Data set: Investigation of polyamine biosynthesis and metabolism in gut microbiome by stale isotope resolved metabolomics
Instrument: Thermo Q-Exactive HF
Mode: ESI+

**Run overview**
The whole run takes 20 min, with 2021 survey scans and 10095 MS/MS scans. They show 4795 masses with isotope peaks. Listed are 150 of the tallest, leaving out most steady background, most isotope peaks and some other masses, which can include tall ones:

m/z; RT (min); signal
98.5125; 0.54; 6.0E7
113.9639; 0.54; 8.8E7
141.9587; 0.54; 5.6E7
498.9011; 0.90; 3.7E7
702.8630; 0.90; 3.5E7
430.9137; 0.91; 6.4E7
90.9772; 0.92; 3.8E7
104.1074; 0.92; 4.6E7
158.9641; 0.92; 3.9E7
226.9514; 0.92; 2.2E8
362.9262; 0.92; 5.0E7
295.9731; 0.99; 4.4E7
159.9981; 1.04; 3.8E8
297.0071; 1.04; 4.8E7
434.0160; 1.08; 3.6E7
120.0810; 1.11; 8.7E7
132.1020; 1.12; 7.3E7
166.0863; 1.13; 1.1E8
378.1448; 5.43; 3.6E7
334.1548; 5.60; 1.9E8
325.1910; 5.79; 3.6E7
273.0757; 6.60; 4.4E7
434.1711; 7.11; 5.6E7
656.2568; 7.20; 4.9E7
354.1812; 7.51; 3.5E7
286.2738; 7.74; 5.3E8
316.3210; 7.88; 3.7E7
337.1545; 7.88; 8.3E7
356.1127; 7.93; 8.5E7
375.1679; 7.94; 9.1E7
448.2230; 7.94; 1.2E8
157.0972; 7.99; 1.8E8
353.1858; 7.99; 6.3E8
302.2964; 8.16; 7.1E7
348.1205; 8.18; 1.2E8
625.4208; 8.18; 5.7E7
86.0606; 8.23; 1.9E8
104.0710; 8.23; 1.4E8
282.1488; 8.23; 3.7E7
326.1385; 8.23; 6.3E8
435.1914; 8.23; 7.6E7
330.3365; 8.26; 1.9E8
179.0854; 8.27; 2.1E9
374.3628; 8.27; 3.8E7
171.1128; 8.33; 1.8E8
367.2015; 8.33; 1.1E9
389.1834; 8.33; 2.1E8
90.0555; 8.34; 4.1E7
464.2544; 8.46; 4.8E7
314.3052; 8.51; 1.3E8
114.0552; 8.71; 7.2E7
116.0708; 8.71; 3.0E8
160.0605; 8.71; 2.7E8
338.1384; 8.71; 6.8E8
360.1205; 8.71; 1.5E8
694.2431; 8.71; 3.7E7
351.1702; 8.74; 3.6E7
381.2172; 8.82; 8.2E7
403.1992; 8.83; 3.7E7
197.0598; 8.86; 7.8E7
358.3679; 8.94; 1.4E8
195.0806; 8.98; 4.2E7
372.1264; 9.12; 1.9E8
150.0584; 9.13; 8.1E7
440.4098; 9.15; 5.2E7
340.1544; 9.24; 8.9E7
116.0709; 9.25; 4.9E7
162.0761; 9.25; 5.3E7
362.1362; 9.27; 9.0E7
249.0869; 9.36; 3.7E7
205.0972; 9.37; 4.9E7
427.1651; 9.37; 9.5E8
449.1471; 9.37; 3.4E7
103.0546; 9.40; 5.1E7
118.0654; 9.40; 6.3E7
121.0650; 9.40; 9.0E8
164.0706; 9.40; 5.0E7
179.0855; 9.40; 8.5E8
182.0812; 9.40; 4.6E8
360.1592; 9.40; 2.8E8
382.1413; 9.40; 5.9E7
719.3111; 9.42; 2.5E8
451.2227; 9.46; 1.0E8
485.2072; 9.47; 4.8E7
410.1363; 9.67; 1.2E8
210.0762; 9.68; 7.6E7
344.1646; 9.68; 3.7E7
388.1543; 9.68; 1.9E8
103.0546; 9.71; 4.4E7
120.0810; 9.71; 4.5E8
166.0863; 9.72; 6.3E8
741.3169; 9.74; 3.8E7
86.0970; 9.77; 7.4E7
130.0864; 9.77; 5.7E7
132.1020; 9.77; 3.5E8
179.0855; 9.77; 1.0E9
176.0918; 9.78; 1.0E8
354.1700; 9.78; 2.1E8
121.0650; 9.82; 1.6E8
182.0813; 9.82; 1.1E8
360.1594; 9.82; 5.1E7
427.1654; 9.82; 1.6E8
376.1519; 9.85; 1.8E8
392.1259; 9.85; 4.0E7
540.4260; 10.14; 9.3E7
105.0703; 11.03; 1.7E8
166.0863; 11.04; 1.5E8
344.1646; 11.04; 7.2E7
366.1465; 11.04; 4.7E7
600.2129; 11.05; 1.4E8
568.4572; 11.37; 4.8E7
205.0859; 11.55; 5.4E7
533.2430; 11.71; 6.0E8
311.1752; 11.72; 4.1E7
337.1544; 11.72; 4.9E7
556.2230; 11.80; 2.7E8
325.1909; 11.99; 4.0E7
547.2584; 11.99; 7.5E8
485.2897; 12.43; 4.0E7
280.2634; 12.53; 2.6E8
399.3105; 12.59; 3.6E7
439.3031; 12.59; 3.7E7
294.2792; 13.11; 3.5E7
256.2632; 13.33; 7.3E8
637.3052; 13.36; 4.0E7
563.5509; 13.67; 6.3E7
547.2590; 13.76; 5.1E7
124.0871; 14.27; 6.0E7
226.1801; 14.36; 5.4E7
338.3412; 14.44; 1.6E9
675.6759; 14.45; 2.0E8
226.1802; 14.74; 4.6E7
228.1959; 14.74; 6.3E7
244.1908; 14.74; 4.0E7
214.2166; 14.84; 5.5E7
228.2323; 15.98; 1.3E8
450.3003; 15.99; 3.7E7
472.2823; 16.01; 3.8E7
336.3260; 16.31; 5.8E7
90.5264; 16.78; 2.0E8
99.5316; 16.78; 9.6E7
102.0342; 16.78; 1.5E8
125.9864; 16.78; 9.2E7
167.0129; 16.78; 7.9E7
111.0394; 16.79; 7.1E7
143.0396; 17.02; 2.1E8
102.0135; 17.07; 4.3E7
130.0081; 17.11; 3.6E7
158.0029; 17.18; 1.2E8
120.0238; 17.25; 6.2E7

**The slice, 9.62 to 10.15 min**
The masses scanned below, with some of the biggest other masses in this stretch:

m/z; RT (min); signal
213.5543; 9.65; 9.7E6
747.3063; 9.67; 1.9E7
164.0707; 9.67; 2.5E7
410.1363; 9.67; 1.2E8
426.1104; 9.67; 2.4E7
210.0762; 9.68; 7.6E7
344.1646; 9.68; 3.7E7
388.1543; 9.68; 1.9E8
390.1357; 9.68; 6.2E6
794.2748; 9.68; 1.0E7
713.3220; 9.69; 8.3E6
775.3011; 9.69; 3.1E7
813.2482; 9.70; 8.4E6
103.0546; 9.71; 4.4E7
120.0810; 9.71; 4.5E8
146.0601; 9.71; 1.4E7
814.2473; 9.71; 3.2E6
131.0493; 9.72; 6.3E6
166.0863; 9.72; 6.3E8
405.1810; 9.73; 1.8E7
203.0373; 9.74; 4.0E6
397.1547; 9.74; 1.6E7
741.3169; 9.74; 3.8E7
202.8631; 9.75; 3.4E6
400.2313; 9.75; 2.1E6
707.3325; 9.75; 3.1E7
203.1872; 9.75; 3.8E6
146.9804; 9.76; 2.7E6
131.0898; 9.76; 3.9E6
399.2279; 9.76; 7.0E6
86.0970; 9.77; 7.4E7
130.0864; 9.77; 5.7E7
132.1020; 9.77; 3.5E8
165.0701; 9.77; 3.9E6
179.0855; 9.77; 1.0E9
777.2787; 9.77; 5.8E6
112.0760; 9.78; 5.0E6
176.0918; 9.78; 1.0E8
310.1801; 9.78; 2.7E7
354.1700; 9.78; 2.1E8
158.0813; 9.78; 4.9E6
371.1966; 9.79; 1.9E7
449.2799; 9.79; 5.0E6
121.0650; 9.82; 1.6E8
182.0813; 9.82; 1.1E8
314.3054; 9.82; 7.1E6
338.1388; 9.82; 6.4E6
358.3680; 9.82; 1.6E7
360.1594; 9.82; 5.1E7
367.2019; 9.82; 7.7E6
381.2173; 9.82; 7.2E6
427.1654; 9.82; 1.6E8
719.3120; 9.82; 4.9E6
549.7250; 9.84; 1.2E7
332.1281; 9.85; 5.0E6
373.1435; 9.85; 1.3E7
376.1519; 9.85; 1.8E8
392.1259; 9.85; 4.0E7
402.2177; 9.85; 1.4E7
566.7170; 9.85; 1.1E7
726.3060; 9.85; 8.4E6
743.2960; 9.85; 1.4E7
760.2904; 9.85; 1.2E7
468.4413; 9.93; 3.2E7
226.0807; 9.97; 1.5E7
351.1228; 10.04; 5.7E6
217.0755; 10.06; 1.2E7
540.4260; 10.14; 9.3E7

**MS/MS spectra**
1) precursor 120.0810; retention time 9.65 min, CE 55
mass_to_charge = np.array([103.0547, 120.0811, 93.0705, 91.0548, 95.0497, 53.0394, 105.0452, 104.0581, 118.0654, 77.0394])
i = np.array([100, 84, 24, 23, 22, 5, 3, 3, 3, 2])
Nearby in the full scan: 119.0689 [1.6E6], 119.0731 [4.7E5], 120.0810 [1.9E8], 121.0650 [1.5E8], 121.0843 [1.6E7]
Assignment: The ion is C8H10N+. May be an in-source fragment. Confidence 1.00.
Fragment ions: 120.0811 = C8H10N+ precursor; 103.0547 = C8H7+ (NH3 lost); 93.0705 = C7H9+ (HCN lost); 91.0548 = C7H7+ (CH3N lost); 53.0394 = C4H5+ (C4H5N lost)

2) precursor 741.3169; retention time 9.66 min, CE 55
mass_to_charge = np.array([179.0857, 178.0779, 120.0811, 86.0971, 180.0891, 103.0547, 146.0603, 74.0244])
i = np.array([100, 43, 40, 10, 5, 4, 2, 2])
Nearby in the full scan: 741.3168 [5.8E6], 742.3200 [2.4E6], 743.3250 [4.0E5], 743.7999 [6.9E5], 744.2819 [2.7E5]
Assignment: Formula C32H43F3N8O9 ([M+H]+), rings plus double bonds: 14. No structure assigned.
Fragment ions: 178.0779 = C9H9FN3+; 120.0811 = C8H10N+; 86.0971 = C5H12N+

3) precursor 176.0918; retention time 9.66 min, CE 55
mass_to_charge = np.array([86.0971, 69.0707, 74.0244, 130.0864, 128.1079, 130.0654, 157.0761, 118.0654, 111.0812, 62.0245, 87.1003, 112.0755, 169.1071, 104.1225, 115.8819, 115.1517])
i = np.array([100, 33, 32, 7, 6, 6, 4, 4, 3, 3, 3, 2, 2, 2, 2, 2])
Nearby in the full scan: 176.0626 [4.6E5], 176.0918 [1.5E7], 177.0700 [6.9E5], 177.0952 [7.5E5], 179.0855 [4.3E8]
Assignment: Likely formula C7H13NO4 ([M+H]+, ion C7H14NO4+). Confidence 0.98.
Fragment ions: 130.0864 = C6H12NO2+ (CH2O2 lost); 86.0971 = C5H12N+ (C2H2O4 lost); 74.0244 = C2H4NO2+ (C5H10O2 lost); 69.0707 = C5H9+ (C2H5NO4 lost)
Structure candidates for C7H13NO4 [M+H]+, most likely first: 2-(carboxyamino)-4-methylpentanoic acid, CC(C)CC(NC(=O)O)C(=O)O (in silico): 15%; 5,5-dihydroxy-4-(2-methylpropyl)-1,3-oxazolidin-2-one, CC(C)CC1NC(=O)OC1(O)O: 3%; not listed: 82%

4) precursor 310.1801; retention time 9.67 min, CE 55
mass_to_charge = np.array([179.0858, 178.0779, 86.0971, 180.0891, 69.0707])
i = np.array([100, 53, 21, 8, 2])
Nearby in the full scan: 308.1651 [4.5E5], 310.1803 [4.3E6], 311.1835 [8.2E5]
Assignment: The ion is C20H24NO2+. Confidence 1.00.
Fragment ions: 179.0858 = C14H11+ (C6H13NO2 lost); 178.0779 = C14H10+•; 86.0971 = C5H12N+

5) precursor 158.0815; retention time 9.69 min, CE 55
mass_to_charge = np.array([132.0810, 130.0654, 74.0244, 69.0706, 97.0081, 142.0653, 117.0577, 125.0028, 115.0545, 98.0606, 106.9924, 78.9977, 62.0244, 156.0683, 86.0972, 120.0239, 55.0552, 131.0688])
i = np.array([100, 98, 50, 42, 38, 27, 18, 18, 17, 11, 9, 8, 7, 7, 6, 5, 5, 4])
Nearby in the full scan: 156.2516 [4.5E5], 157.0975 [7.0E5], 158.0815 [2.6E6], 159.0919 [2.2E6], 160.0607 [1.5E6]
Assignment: Tentative composition C7H12NO3+. Much of the strong signal is not assigned to this ion.

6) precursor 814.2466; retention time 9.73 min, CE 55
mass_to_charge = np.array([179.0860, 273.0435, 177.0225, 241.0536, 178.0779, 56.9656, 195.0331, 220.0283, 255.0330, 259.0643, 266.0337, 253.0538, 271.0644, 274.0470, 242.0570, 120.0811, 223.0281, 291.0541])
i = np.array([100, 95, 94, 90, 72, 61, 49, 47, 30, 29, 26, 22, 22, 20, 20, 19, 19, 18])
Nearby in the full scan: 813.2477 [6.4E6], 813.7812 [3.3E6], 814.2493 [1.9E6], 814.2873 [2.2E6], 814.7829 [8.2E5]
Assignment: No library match. Formula: undetermined. Small ions: 120.0811 C8H10N+. Possible markers: 120.0811 (phenylalanine immonium). The spectrum may be mixed.

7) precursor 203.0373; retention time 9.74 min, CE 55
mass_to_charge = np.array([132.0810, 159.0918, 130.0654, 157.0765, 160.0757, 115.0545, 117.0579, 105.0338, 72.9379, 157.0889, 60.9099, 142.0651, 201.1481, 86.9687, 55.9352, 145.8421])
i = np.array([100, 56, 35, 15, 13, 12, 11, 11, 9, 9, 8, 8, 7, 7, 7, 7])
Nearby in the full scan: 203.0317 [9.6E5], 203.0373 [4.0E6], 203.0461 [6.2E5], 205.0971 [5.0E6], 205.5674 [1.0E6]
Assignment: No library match. Formula: undetermined. Small ions: 115.0545 C9H7+.

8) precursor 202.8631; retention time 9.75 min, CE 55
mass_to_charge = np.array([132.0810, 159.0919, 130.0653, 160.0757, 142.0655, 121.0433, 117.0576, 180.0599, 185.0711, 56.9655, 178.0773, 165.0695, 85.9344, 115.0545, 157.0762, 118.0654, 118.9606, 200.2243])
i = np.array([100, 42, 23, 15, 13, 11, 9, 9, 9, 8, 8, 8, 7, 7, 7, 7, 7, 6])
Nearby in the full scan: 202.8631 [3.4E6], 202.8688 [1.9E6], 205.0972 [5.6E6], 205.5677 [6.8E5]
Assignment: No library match. Formula: undetermined.

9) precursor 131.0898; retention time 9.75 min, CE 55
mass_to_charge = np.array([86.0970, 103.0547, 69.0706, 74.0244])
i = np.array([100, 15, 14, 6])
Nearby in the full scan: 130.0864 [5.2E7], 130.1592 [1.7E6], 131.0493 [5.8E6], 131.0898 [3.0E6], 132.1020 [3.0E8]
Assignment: Likely formula C6H11NO2 ([M+H]+, ion C6H12NO2+). What was isolated is the M+1 isotope of that ion. Confidence 0.70. The spectrum may be mixed.

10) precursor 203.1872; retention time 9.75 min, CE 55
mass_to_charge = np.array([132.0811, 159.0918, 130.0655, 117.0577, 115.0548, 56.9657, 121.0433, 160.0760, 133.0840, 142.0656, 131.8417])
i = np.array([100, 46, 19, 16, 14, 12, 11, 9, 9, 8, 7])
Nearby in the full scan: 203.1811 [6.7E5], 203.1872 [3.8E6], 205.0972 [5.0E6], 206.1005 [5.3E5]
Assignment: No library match. Formula: undetermined.

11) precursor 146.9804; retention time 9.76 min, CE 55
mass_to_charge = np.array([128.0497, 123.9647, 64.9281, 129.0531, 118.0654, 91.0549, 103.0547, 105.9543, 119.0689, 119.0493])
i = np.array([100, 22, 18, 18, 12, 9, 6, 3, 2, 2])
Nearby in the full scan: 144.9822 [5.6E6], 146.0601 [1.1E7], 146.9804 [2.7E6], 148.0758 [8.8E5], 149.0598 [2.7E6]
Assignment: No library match. Formula: undetermined.

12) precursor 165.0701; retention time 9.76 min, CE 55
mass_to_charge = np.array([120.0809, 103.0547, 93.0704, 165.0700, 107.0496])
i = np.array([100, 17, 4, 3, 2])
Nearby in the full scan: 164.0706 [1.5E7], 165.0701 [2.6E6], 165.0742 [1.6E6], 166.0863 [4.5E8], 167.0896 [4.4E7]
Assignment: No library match. Formula: undetermined.

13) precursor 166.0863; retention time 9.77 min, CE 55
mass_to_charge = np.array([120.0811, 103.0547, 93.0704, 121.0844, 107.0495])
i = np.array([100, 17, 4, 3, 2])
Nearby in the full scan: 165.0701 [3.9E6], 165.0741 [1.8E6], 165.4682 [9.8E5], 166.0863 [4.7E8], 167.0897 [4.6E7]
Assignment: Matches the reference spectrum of Phenylalanine. Formula C9H11NO2, ion [M+H]+, structure NC(Cc1ccccc1)C(=O)O. Class: Organic acids and derivatives > Carboxylic acids and derivatives.
Fragment ions: 120.0811 = C8H10N+ (CH2O2 lost); 107.0495 = C7H7O+ (C2H5NO lost); 103.0547 = C8H7+ (CH5NO2 lost); 93.0704 = C7H9+ (C2H3NO2 lost)

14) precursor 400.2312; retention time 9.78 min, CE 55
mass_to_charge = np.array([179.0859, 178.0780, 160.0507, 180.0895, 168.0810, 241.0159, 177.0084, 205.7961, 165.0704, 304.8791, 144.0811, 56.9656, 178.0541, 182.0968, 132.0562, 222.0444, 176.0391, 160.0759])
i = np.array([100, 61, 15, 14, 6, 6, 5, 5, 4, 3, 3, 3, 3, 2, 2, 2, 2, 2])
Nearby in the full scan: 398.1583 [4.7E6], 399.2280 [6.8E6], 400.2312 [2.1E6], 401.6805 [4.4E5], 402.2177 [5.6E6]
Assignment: Tentative composition C23H31N2O4+. What was isolated is the M+1 isotope of that ion. Confidence 0.79.

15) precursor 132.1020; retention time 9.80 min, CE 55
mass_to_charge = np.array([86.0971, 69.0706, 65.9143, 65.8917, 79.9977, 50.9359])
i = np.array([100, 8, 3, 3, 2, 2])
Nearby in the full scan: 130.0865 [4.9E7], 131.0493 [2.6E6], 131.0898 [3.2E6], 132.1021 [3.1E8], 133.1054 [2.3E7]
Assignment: Likely formula C6H13NO2 ([M+H]+, ion C6H14NO2+). Confidence 0.98.
Fragment ions: 86.0971 = C5H12N+ (CH2O2 lost); 69.0706 = C5H9+ (CH5NO2 lost)
Structure candidates for C6H13NO2 [M+H]+, most likely first: Leucine, CC(C)CC(N)C(=O)O: 38%; Norleucine, CCCCC(N)C(=O)O: 7%; not listed: 55%

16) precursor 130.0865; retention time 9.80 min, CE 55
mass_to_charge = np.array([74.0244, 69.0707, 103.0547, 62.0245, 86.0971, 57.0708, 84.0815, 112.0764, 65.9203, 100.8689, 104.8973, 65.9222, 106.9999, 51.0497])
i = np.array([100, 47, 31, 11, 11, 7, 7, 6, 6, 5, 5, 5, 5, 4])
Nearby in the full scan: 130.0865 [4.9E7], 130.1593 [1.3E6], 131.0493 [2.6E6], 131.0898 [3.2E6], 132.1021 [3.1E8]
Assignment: Likely formula C6H11NO2 ([M+H]+, ion C6H12NO2+). Confidence 0.77.
Fragment ions: 112.0764 = C6H10NO+ (H2O lost); 86.0971 = C5H12N+ (CO2 lost); 84.0815 = C5H10N+ (CH2O2 lost); 74.0244 = C2H4NO2+ (C4H8 lost); 69.0707 = C5H9+ (CH3NO2 lost); 62.0245 = CH4NO2+ (C5H8 lost); 57.0708 = C4H9+ (C2H3NO2 lost)
Structure candidates for C6H11NO2 [M+H]+, most likely first: pent-1-enylcarbamic acid, CCCC=CNC(=O)O: 11%; not listed: 89%

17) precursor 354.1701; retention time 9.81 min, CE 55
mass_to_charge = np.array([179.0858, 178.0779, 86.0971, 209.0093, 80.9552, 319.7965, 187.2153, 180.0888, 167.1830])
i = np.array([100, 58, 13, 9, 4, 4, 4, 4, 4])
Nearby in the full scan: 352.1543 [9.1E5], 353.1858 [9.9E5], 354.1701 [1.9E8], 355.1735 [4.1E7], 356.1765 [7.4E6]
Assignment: The ion is C21H24NO4+. Confidence 1.00.
Fragment ions: 179.0858 = C14H11+ (C7H13NO4 lost); 178.0779 = C14H10+•; 86.0971 = C5H12N+

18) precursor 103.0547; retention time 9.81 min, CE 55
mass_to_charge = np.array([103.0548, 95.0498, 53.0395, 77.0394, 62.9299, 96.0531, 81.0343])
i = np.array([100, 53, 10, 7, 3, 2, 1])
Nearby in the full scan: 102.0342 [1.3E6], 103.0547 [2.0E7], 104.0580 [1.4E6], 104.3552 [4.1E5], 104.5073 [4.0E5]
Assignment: Elutes with scan 13, which has this ion among its fragments, so it may be a piece broken off in the ion source. Going by this scan only: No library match. Formula: undetermined. Small ions: 77.0394 C6H5+.

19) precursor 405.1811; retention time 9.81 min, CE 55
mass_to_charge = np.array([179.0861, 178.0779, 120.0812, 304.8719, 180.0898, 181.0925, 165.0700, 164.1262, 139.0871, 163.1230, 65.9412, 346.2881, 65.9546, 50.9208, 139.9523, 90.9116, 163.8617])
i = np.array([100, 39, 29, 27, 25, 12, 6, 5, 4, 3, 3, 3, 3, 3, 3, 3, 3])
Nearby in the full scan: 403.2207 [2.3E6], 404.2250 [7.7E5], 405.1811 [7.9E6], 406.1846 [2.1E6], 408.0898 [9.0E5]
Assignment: Tentatively Fmoc-phenylalanine, O=C(NC(Cc1ccccc1)C(=O)O)OCC1c2ccccc2-c2ccccc21 (C24H21NO4, [M+NH4]+). Confidence 0.65.
Fragment ions: 179.0861 = C14H11+; 178.0779 = C14H10+•; 165.0700 = C13H9+; 139.0871 = C7H11N2O+; 120.0812 = C8H10N+
Structure candidates for C24H21NO4 [M+NH4]+, most likely first: Fmoc-phenylalanine, O=C(NC(Cc1ccccc1)C(=O)O)OCC1c2ccccc2-c2ccccc21: 65%; not listed: 35%

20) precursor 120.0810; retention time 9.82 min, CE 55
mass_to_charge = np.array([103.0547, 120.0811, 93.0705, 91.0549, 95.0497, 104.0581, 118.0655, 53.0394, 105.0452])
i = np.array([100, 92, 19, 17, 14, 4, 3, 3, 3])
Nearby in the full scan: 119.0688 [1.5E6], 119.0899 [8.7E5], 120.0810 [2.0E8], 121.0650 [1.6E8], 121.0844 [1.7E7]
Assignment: Elutes with scan 13, whose fragments include this mass, so it may be a piece broken off in the ion source. Without that clue: The ion is C8H10N+. May be an in-source fragment. Confidence 1.00.
Fragment ions: 120.0811 = C8H10N+ precursor; 103.0547 = C8H7+ (NH3 lost); 93.0705 = C7H9+ (HCN lost); 91.0549 = C7H7+ (CH3N lost)

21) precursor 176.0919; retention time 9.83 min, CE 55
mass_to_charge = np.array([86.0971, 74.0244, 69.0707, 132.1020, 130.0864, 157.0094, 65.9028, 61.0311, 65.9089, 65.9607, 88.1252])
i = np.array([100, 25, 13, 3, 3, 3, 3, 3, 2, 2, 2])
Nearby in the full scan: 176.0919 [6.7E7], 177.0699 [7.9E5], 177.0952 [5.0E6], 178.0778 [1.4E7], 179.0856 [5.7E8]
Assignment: Likely formula C7H13NO4 ([M+H]+, ion C7H14NO4+). Confidence 0.99. Likely class: Carboxylic acids and derivatives.
Fragment ions: 86.0971 = C5H12N+ (C2H2O4 lost); 74.0244 = C2H4NO2+ (C5H10O2 lost); 69.0707 = C5H9+ (C2H5NO4 lost)
Structure candidates for C7H13NO4 [M+H]+, most likely first: 2-(carboxyamino)-4-methylpentanoic acid, CC(C)CC(NC(=O)O)C(=O)O (in silico): 15%; 5,5-dihydroxy-4-(2-methylpropyl)-1,3-oxazolidin-2-one, CC(C)CC1NC(=O)OC1(O)O: 3%; not listed: 82%

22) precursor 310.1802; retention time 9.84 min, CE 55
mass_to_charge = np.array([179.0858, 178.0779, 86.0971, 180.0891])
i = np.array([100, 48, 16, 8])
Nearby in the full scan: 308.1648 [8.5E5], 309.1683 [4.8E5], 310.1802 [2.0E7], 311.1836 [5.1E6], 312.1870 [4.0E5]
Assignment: The ion is C20H24NO2+. Confidence 1.00.
Fragment ions: 179.0858 = C14H11+ (C6H13NO2 lost); 178.0779 = C14H10+•; 86.0971 = C5H12N+

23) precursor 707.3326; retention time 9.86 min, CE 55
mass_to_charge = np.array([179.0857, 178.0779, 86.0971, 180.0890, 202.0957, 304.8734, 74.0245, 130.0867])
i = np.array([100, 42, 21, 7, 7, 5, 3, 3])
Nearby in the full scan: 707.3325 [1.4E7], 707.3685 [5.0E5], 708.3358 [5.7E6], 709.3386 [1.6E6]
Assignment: Elutes with scan 17, and the two masses fit one molecule, C21H23NO4, as [M+H]+ there and [2M+H]+ here. The ion is then C42H47N2O8+.
Fragment ions: 179.0857 = C14H11+; 178.0779 = C14H10+•; 86.0971 = C5H12N+

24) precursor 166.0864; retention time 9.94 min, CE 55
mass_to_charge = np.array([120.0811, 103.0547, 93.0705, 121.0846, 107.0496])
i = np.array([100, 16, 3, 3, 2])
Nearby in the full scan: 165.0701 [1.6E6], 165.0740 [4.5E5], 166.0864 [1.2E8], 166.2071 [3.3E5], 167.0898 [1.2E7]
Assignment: [M+H]+, C9H11NO2, NC(Cc1ccccc1)C(=O)O, Phenylalanine [level 2]. Belongs to Carboxylic acids and derivatives.
Fragment ions: 120.0811 = C8H10N+ (CH2O2 lost); 107.0496 = C7H7O+ (C2H5NO lost); 103.0547 = C8H7+ (CH5NO2 lost); 93.0705 = C7H9+ (C2H3NO2 lost)

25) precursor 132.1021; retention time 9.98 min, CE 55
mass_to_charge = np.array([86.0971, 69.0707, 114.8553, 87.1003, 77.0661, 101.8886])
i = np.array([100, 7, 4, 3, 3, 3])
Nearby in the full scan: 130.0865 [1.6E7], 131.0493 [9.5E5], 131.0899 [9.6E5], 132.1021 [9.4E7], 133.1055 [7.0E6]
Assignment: Likely formula C6H13NO2 ([M+H]+, ion C6H14NO2+). Confidence 0.94. Likely class: Carboxylic acids and derivatives.
Fragment ions: 86.0971 = C5H12N+ (CH2O2 lost); 69.0707 = C5H9+ (CH5NO2 lost)
Structure candidates for C6H13NO2 [M+H]+, most likely first: Leucine, CC(C)CC(N)C(=O)O: 37%; Isoleucine, CCC(C)C(N)C(=O)O: 5%; not listed: 58%

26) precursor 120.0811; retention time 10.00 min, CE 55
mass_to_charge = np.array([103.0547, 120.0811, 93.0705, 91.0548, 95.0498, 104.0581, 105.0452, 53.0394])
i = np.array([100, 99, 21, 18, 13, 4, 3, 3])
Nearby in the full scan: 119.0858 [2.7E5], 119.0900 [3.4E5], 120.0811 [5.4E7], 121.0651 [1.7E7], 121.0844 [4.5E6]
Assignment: This mass peaks at the same time as that of scan 13, whose fragments include this mass, so it may be a piece broken off in the ion source. Without that clue: The ion is C8H10N+. May be an in-source fragment. Confidence 1.00.
Fragment ions: 120.0811 = C8H10N+ precursor; 103.0547 = C8H7+ (NH3 lost); 93.0705 = C7H9+ (HCN lost); 91.0548 = C7H7+ (CH3N lost)

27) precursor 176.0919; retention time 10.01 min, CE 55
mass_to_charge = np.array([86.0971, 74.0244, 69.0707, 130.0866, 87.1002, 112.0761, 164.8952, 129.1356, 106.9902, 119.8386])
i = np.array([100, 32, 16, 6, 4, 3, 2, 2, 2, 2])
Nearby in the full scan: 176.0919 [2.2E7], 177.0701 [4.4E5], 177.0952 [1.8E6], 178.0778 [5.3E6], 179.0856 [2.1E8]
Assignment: Likely formula C7H13NO4 ([M+H]+, ion C7H14NO4+). Confidence 0.99. Likely class: Carboxylic acids and derivatives.
Fragment ions: 130.0866 = C6H12NO2+ (CH2O2 lost); 86.0971 = C5H12N+ (C2H2O4 lost); 74.0244 = C2H4NO2+ (C5H10O2 lost); 69.0707 = C5H9+ (C2H5NO4 lost)
Structure candidates for C7H13NO4 [M+H]+, most likely first: 2-(carboxyamino)-4-methylpentanoic acid, CC(C)CC(NC(=O)O)C(=O)O (in silico): 15%; 5,5-dihydroxy-4-(2-methylpropyl)-1,3-oxazolidin-2-one, CC(C)CC1NC(=O)OC1(O)O: 3%; not listed: 82%

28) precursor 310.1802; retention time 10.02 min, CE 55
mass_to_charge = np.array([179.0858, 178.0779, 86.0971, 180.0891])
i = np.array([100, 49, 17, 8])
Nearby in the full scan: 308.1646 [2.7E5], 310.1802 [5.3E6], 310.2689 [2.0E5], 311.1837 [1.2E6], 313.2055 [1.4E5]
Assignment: The ion is C20H24NO2+. Confidence 1.00.
Fragment ions: 179.0858 = C14H11+ (C6H13NO2 lost); 178.0779 = C14H10+•; 86.0971 = C5H12N+

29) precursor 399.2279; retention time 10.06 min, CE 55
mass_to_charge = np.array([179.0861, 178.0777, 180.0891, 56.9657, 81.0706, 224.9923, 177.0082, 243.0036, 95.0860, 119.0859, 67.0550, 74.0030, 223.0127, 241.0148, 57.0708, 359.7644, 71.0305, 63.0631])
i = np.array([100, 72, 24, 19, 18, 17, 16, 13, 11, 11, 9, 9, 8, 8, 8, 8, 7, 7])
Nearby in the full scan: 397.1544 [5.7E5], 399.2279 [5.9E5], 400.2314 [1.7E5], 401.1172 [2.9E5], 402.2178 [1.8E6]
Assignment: Tentative composition C23H31N2O4+. Confidence 0.70. Likely class: Fluorenes.
Fragment ions: 179.0861 = C14H11+; 178.0777 = C14H10+•; 119.0859 = C9H11+; 95.0860 = C7H11+; 81.0706 = C6H9+; 67.0550 = C5H7+; 57.0708 = C4H9+
Structure candidates for C23H27NO4 [M+NH4]+, most likely first: O=C(O)CCCCCCCNC(=O)OCC1c2ccccc2-c2ccccc21: 20%; CC(C)CCCC(NC(=O)OCC1c2ccccc2-c2ccccc21)C(=O)O: 14%; 2-(9H-fluoren-9-ylmethoxycarbonylamino)octanoic acid, CCCCCCC(NC(=O)OCC1c2ccccc2-c2ccccc21)C(=O)O: 7%; CC(C)CC(CNC(=O)OCC1c2ccccc2-c2ccccc21)CC(=O)O: 3%; not listed: 56%

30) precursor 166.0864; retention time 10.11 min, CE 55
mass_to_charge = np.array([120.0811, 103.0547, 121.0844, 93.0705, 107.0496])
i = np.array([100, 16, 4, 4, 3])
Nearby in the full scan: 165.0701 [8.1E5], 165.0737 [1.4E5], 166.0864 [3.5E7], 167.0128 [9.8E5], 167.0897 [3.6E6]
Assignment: Phenylalanine, C9H11NO2, [M+H]+, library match (level 2). SMILES NC(Cc1ccccc1)C(=O)O. (Organic acids and derivatives / Carboxylic acids and derivatives).
Fragment ions: 120.0811 = C8H10N+ (CH2O2 lost); 107.0496 = C7H7O+ (C2H5NO lost); 103.0547 = C8H7+ (CH5NO2 lost); 93.0705 = C7H9+ (C2H3NO2 lost)

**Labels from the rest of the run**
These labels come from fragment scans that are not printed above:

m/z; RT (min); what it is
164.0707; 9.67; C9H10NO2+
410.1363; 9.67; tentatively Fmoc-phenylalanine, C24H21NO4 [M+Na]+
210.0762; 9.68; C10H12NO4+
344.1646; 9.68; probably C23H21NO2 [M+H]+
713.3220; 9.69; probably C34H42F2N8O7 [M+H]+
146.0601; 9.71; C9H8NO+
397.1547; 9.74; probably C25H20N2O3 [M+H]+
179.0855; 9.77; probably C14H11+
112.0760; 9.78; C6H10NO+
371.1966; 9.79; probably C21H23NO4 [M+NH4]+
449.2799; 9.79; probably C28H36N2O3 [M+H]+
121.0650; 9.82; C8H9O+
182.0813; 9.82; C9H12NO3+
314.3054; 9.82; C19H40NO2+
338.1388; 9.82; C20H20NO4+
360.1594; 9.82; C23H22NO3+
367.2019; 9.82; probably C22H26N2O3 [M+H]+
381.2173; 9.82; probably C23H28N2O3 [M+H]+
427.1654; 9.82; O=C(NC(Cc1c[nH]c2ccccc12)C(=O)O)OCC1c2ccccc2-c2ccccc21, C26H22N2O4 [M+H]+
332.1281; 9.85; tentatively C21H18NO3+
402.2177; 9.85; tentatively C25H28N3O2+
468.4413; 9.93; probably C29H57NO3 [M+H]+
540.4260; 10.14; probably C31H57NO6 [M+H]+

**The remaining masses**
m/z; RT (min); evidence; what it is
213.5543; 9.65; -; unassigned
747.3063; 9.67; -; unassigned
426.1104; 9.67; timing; probably [M+K]+ of the molecule that gives 410.1363 (tentatively Fmoc-phenylalanine)
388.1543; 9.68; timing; probably [M+H]+ of the molecule that gives 405.1810 (tentatively Fmoc-phenylalanine)
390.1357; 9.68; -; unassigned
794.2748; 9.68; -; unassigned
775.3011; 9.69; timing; probably [2M+H]+ of the molecule that gives 405.1810 (tentatively Fmoc-phenylalanine)
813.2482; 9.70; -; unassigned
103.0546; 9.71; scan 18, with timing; probably an in-source fragment of the molecule that gives 166.0863 (putatively Phenylalanine)
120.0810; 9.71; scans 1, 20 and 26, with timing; C8H10N+, probably an in-source fragment of the molecule that gives 166.0863 (putatively Phenylalanine)
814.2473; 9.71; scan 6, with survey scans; probably an isotope peak of 813.2482
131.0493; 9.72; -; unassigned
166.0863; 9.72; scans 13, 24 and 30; putatively Phenylalanine, C9H11NO2 [M+H]+
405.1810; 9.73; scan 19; tentatively Fmoc-phenylalanine, C24H21NO4 [M+NH4]+
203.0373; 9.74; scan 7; unassigned
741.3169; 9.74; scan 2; probably C32H43F3N8O9 [M+H]+
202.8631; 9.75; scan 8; unassigned
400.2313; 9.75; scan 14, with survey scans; probably an isotope peak of 399.2279
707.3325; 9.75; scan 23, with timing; probably [2M+H]+ of the molecule that gives 371.1966 (C21H23NO4)
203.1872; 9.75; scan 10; unassigned
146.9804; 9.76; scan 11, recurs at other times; unassigned (perhaps background, or a peak's tail)
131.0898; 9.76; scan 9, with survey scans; probably an isotope peak of 130.0864
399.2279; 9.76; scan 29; tentatively C23H31N2O4+
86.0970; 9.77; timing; probably an in-source fragment of the molecule that gives 132.1020 (C6H13NO2)
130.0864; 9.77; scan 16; probably C6H11NO2 [M+H]+
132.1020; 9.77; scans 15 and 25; probably C6H13NO2 [M+H]+
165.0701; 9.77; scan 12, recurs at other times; unassigned (perhaps background, or a peak's tail)
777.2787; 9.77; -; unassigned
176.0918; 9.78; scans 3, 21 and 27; probably C7H13NO4 [M+H]+
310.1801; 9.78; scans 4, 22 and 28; C20H24NO2+
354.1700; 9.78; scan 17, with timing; probably [M+H]+ of the molecule that gives 371.1966 (C21H23NO4)
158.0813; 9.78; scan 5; tentatively C7H12NO3+ (the spectrum may be mixed)
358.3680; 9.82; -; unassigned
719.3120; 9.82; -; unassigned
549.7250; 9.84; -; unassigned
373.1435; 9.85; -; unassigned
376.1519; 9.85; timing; probably [M+Na]+ of the molecule that gives 371.1966 (C21H23NO4)
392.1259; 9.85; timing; probably [M+K]+ of the molecule that gives 371.1966 (C21H23NO4)
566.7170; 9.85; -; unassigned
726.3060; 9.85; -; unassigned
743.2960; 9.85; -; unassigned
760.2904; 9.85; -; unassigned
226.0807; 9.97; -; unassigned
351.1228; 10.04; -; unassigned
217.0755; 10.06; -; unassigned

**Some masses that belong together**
- At 9.67 min, 2 masses probably come from one molecule, tentatively Fmoc-phenylalanine (C24H21NO4): 410.1363 [M+Na]+ and 426.1104 [M+K]+.
- At 9.72 min, 3 masses probably come from one molecule, putatively Phenylalanine (C9H11NO2): 166.0863 [M+H]+, 103.0546 fragment and 120.0810 fragment.
- At 9.73 min, 3 masses probably come from one molecule, tentatively Fmoc-phenylalanine (C24H21NO4): 405.1810 [M+NH4]+, 388.1543 [M+H]+ and 775.3011 [2M+H]+.
- At 9.77 min, 2 masses probably come from one molecule, C6H13NO2: 132.1020 [M+H]+ and 86.0970 fragment.
- At 9.79 min, 5 masses probably come from one molecule, C21H23NO4: 371.1966 [M+NH4]+, 354.1700 [M+H]+, 376.1519 [M+Na]+, 392.1259 [M+K]+ and 707.3325 [2M+H]+.